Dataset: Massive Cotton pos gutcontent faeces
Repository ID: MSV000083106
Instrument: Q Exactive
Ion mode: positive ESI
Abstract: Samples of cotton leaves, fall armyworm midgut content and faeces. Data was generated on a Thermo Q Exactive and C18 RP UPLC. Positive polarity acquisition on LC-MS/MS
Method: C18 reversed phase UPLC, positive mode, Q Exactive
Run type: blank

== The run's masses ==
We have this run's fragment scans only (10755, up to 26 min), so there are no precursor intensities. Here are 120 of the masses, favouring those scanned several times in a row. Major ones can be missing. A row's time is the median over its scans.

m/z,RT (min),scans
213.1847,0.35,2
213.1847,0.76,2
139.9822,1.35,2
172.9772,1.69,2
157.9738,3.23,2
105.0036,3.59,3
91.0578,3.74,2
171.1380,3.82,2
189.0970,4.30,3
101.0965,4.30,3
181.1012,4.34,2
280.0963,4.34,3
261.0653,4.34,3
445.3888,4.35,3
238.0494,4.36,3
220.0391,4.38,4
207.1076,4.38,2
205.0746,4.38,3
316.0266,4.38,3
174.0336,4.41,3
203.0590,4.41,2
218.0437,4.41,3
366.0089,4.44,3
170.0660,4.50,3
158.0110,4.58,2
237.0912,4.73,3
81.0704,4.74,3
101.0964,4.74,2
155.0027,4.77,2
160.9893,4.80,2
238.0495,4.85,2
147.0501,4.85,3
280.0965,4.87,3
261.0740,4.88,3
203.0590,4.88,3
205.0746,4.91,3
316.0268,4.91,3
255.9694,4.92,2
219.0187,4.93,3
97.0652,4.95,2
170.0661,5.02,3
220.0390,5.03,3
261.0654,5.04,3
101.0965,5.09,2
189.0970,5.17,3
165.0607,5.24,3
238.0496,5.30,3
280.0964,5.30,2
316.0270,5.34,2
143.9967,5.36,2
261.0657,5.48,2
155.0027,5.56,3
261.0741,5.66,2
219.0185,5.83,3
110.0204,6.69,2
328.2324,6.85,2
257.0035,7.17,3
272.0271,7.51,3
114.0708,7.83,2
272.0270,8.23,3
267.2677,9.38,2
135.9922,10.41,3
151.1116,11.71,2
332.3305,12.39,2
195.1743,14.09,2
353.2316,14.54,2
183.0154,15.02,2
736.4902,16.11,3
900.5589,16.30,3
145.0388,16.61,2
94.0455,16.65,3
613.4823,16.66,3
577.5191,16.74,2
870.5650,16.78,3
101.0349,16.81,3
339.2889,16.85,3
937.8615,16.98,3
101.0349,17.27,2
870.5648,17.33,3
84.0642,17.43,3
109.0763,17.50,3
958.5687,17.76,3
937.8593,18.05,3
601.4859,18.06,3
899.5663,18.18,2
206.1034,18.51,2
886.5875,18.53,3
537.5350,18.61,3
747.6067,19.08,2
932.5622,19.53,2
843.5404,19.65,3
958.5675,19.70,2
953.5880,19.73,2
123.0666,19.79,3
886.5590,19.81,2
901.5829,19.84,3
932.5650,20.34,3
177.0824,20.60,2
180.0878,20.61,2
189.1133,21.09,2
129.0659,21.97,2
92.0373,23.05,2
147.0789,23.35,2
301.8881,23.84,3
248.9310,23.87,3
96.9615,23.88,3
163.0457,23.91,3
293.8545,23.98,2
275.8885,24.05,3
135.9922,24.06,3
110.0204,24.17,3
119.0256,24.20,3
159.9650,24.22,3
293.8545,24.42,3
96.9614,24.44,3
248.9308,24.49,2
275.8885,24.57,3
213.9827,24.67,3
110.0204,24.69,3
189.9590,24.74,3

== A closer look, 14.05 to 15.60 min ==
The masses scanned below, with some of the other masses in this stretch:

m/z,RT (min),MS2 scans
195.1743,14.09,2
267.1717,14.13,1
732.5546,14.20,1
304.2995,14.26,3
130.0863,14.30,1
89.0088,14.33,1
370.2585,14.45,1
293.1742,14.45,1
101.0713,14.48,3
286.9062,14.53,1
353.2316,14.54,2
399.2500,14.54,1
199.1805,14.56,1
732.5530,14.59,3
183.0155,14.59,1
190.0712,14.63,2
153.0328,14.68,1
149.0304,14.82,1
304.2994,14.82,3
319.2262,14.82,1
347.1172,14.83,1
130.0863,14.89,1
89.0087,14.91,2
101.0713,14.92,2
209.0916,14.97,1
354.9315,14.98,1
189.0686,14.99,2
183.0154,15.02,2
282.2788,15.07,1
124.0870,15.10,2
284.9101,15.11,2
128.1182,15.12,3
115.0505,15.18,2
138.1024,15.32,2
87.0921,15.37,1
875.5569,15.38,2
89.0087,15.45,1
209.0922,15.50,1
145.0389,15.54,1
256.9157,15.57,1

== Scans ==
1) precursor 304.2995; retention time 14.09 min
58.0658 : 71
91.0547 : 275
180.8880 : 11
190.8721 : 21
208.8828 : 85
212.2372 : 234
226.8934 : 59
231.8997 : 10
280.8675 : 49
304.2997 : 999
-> Benzododecinium, CCCCCCCCCCCC[N+](C)(C)Cc1ccccc1 or a close isomer (C21H38N, [M]+). (p = 0.99). Class: Benzene and substituted derivatives.
Annotated peaks: 58.0658 = C3H8N+; 91.0547 = C7H7+; 212.2372 = C14H30N+; 304.2997 = precursor

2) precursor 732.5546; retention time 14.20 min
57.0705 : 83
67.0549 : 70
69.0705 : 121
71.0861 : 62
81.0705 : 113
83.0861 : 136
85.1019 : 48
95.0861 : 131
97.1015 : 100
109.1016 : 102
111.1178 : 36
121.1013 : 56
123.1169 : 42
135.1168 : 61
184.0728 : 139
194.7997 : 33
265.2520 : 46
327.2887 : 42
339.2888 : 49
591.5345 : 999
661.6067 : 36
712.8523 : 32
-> Composition C40H79NO8P+; not identified further. (p = 1.00). Class: Glycerophospholipids.
Annotated peaks: 57.0705 = C4H9+; 67.0549 = C5H7+; 69.0705 = C5H9+; 71.0861 = C5H11+; 81.0705 = C6H9+; 83.0861 = C6H11+; 85.1019 = C6H13+; 95.0861 = C7H11+; 97.1015 = C7H13+; 109.1016 = C8H13+; 121.1013 = C9H13+; 123.1169 = C9H15+; 135.1168 = C10H15+; 591.5345 = C38H71O4+

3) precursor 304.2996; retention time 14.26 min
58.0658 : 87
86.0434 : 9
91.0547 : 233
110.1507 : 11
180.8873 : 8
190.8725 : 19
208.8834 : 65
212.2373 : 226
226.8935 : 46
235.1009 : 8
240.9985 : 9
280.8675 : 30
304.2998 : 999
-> Benzododecinium, CCCCCCCCCCCC[N+](C)(C)Cc1ccccc1 or a close isomer (C21H38N, [M]+). (p = 0.93). Class: Benzene and substituted derivatives.
Annotated peaks: 58.0658 = C3H8N+; 91.0547 = C7H7+; 212.2373 = C14H30N+; 304.2998 = precursor

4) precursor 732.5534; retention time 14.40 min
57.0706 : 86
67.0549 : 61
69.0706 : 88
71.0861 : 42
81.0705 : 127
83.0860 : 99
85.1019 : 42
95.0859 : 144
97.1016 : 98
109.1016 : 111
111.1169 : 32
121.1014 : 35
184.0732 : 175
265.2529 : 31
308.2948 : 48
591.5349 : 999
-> Composition C40H79NO8P+; not identified further. (p = 1.00). Class: Glycerophospholipids.
Annotated peaks: 57.0706 = C4H9+; 67.0549 = C5H7+; 69.0706 = C5H9+; 71.0861 = C5H11+; 81.0705 = C6H9+; 83.0860 = C6H11+; 85.1019 = C6H13+; 95.0859 = C7H11+; 97.1016 = C7H13+; 109.1016 = C8H13+; 184.0732 = C5H15NO4P+; 308.2948 = C20H38NO+; 591.5349 = C38H71O4+

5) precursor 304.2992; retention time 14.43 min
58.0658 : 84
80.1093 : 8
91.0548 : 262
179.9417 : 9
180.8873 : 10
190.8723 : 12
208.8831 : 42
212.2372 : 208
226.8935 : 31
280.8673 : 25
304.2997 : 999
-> Benzododecinium, CCCCCCCCCCCC[N+](C)(C)Cc1ccccc1 or a close isomer (C21H38N, [M]+). (p = 0.94). Class: Benzene and substituted derivatives.
Annotated peaks: 58.0658 = C3H8N+; 91.0548 = C7H7+; 212.2372 = C14H30N+; 304.2997 = precursor

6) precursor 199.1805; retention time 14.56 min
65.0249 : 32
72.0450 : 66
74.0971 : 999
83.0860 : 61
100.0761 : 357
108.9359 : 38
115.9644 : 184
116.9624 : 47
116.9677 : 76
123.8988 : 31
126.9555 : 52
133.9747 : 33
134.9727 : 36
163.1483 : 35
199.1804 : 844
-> C11H23N2O+; most likely C11H22N2O as [M+H]+. No structure assigned. (p = 0.91). Class: Organic carbonic acids and derivatives.
Possible structures for C11H22N2O [M+H]+ (probability): 19% 3-cyclohexyl-1,1-diethylurea, CCN(CC)C(=O)NC1CCCCC1; 81% something else
Annotated peaks: 72.0450 = C3H6NO+; 74.0971 = C4H12N+; 83.0860 = C6H11+; 100.0761 = C5H10NO+; 199.1804 = precursor

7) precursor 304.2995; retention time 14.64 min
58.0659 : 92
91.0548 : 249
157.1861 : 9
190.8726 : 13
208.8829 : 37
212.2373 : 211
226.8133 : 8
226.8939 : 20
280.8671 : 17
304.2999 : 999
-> Benzododecinium, CCCCCCCCCCCC[N+](C)(C)Cc1ccccc1 or a close isomer (C21H38N, [M]+). (p = 0.95). Class: Benzene and substituted derivatives.
Annotated peaks: 58.0659 = C3H8N+; 91.0548 = C7H7+; 212.2373 = C14H30N+; 304.2999 = precursor

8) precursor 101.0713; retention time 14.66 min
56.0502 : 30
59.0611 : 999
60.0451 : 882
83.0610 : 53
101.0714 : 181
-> Composition C4H9N2O+; not identified further. (p = 1.00). Class: Carboxylic acids and derivatives.
Annotated peaks: 59.0611 = C2H7N2+; 60.0451 = C2H6NO+; 83.0610 = C4H7N2+; 101.0714 = precursor

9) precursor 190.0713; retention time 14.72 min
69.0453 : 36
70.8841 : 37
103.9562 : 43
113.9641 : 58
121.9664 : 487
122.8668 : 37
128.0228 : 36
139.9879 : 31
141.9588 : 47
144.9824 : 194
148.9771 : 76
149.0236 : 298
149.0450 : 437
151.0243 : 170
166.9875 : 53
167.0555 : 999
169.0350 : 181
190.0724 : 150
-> Likely magnesium adduct ion: MgC9H12NO2+. (p = 0.96)

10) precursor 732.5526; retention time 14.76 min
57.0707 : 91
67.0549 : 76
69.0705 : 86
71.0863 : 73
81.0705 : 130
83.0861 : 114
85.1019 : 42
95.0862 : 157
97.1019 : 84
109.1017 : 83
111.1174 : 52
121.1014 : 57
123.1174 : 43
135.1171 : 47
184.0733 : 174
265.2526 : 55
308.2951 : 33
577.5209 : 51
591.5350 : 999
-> Composition C40H79NO8P+; not identified further. (p = 1.00). Class: Glycerophospholipids.
Annotated peaks: 57.0707 = C4H9+; 67.0549 = C5H7+; 69.0705 = C5H9+; 71.0863 = C5H11+; 81.0705 = C6H9+; 83.0861 = C6H11+; 85.1019 = C6H13+; 95.0862 = C7H11+; 97.1019 = C7H13+; 109.1017 = C8H13+; 111.1174 = C8H15+; 121.1014 = C9H13+; 123.1174 = C9H15+; 135.1171 = C10H15+; 184.0733 = C5H15NO4P+; 265.2526 = C18H33O+; 577.5209 = C37H69O4+; 591.5350 = C38H71O4+

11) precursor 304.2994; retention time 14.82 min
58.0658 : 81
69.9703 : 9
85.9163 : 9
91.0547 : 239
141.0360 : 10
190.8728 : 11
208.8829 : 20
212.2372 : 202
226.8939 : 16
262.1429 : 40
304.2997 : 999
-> Benzododecinium, CCCCCCCCCCCC[N+](C)(C)Cc1ccccc1 or a close isomer (C21H38N, [M]+). (p = 0.94). Class: Benzene and substituted derivatives.
Annotated peaks: 58.0658 = C3H8N+; 91.0547 = C7H7+; 212.2372 = C14H30N+; 304.2997 = precursor

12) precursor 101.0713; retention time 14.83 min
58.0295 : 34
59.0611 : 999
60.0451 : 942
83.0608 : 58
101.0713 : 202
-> Composition C4H9N2O+; not identified further. (p = 0.95).
Annotated peaks: 59.0611 = C2H7N2+; 60.0451 = C2H6NO+; 83.0608 = C4H7N2+; 101.0713 = precursor

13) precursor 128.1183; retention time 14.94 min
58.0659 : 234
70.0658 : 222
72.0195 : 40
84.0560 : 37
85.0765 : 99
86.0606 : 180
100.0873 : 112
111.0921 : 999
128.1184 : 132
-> Composition C6H14N3+; not identified further. (p = 1.00).
Possible structures for C6H13N3 [M+H]+ (probability): 10% 3-(3-aminopropylamino)propanenitrile, N#CCCNCCCN; 6% (2-methyl-1,4,5,6-tetrahydropyrimidin-6-yl)methanamine, CC1=NCCC(CN)N1; 84% something else
Annotated peaks: 58.0659 = C3H8N+; 70.0658 = C4H8N+; 85.0765 = C4H9N2+; 100.0873 = C4H10N3+; 111.0921 = C6H11N2+; 128.1184 = precursor

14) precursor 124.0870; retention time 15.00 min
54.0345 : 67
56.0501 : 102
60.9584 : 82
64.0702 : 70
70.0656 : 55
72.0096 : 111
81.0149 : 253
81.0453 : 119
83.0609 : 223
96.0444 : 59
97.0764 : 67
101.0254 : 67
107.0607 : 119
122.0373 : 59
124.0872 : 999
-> Composition C6H10N3+; not identified further. (p = 0.94).
Annotated peaks: 54.0345 = C3H4N+; 56.0501 = C3H6N+; 70.0656 = C4H8N+; 81.0453 = C4H5N2+; 83.0609 = C4H7N2+; 97.0764 = C5H9N2+; 107.0607 = C6H7N2+; 124.0872 = precursor

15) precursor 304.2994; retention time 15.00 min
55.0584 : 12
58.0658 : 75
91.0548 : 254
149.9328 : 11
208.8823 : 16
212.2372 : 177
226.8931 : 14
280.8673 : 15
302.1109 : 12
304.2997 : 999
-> Benzododecinium, CCCCCCCCCCCC[N+](C)(C)Cc1ccccc1 or a close isomer (C21H38N, [M]+). (p = 0.95). Class: Benzene and substituted derivatives.
Annotated peaks: 58.0658 = C3H8N+; 91.0548 = C7H7+; 212.2372 = C14H30N+; 304.2997 = precursor

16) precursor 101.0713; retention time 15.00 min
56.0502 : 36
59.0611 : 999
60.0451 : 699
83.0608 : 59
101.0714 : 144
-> Composition C4H9N2O+; not identified further. (p = 1.00). Class: Carboxylic acids and derivatives.
Annotated peaks: 59.0611 = C2H7N2+; 60.0451 = C2H6NO+; 83.0608 = C4H7N2+; 101.0714 = precursor

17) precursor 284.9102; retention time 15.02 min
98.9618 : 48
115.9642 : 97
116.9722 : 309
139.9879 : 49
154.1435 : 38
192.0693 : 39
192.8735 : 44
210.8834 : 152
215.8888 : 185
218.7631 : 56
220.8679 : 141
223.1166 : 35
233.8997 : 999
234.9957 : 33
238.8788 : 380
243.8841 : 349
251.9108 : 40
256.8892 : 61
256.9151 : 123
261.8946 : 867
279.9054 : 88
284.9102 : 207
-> Reads as inorganic or metal-containing ion. (p = 0.80)

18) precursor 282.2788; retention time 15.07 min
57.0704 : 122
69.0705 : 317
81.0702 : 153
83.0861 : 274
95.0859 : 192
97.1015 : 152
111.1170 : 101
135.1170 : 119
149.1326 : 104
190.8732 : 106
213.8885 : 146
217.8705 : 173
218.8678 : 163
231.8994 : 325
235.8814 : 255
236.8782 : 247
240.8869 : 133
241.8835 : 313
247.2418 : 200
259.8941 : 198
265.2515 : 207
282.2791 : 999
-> Composition C18H36NO+; not identified further. A better scan would help confirm this.

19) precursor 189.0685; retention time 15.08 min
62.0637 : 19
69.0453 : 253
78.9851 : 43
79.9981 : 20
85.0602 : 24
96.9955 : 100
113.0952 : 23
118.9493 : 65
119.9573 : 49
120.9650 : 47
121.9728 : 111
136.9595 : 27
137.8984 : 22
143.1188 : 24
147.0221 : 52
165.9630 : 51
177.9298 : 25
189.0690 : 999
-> Mass differences fit C3H6 to 147.0221. Low-mass fragments fit 69.0453 C3H5N2+. No confident formula. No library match.

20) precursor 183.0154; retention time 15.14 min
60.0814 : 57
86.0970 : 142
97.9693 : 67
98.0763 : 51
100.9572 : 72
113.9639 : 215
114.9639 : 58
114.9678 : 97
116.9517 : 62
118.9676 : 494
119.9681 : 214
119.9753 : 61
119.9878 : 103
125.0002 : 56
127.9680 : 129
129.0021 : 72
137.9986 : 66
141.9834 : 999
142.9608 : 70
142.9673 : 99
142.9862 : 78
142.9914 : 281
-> Reads as inorganic or metal-containing ion. (p = 0.80)

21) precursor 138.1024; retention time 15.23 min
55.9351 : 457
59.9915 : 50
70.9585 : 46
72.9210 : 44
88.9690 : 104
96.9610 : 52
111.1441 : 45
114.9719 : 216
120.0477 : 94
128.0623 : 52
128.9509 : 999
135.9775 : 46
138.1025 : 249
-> Composition C7H12N3+; not identified further. A better scan would help confirm this. Much of the strong signal is not assigned to this ion.

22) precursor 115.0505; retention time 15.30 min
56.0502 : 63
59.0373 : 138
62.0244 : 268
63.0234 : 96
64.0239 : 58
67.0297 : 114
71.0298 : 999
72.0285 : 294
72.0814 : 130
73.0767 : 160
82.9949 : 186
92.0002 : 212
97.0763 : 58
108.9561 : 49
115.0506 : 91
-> Low-mass fragments fit 67.0297 C3H3N2+, 63.0234 C5H3+, 56.0502 C3H6N+. No confident formula. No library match.

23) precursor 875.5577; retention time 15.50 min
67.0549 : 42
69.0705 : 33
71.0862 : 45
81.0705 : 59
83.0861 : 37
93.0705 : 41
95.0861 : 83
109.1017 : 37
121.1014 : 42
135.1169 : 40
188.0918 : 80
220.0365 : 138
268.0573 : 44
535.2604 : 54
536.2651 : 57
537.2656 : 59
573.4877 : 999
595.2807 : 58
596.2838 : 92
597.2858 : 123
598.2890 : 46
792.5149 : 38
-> Low-mass fragments fit 95.0861 C7H11+, 81.0705 C6H9+. No confident formula. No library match.

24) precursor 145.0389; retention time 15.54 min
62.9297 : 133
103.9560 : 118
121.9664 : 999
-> Reads as inorganic or metal-containing ion. (p = 0.80)

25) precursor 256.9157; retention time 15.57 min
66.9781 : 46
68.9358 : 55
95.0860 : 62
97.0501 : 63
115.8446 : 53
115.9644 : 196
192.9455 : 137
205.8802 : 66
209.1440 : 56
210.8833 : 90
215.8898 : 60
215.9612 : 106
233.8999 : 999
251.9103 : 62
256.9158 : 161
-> Reads as inorganic or metal-containing ion. (p = 0.80)

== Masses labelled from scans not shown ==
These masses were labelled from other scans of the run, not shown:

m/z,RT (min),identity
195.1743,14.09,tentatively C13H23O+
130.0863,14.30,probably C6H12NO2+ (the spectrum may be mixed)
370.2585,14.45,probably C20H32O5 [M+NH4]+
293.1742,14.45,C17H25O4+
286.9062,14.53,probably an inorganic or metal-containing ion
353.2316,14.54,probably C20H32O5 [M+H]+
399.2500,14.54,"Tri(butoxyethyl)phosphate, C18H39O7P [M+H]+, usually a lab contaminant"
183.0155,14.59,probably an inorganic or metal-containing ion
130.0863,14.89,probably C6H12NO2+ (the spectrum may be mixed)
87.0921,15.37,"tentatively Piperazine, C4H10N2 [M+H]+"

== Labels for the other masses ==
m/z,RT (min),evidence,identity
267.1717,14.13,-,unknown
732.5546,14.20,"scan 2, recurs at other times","C40H79NO8P+ (perhaps background, or a peak's tail)"
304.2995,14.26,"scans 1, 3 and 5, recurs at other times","Benzododecinium or an isomer, C21H38N [M]+, usually a lab contaminant (perhaps background, or a peak's tail)"
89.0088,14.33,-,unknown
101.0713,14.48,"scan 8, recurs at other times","C4H9N2O+ (perhaps background, or a peak's tail)"
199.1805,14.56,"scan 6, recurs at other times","probably C11H22N2O [M+H]+ (perhaps background, or a peak's tail)"
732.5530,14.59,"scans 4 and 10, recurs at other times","C40H79NO8P+ (perhaps background, or a peak's tail)"
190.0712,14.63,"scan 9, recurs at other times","probably a magnesium adduct ion (perhaps background, or a peak's tail)"
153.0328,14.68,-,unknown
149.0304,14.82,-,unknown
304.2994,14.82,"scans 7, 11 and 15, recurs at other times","Benzododecinium or an isomer, C21H38N [M]+, usually a lab contaminant (perhaps background, or a peak's tail)"
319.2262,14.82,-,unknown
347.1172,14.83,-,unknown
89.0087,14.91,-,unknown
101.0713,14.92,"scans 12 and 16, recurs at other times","C4H9N2O+ (perhaps background, or a peak's tail)"
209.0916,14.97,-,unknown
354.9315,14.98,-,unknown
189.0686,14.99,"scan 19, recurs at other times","unknown (perhaps background, or a peak's tail)"
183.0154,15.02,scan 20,probably an inorganic or metal-containing ion
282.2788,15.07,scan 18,probably C18H36NO+
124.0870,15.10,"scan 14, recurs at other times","C6H10N3+ (perhaps background, or a peak's tail)"
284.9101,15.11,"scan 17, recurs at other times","probably an inorganic or metal-containing ion (perhaps background, or a peak's tail)"
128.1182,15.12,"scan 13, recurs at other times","C6H14N3+ (perhaps background, or a peak's tail)"
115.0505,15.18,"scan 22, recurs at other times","unknown (perhaps background, or a peak's tail)"
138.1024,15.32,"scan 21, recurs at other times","probably C7H12N3+ (the spectrum may be mixed) (perhaps background, or a peak's tail)"
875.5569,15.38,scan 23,unknown
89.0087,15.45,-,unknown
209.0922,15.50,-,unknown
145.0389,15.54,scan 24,probably an inorganic or metal-containing ion
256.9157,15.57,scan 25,probably an inorganic or metal-containing ion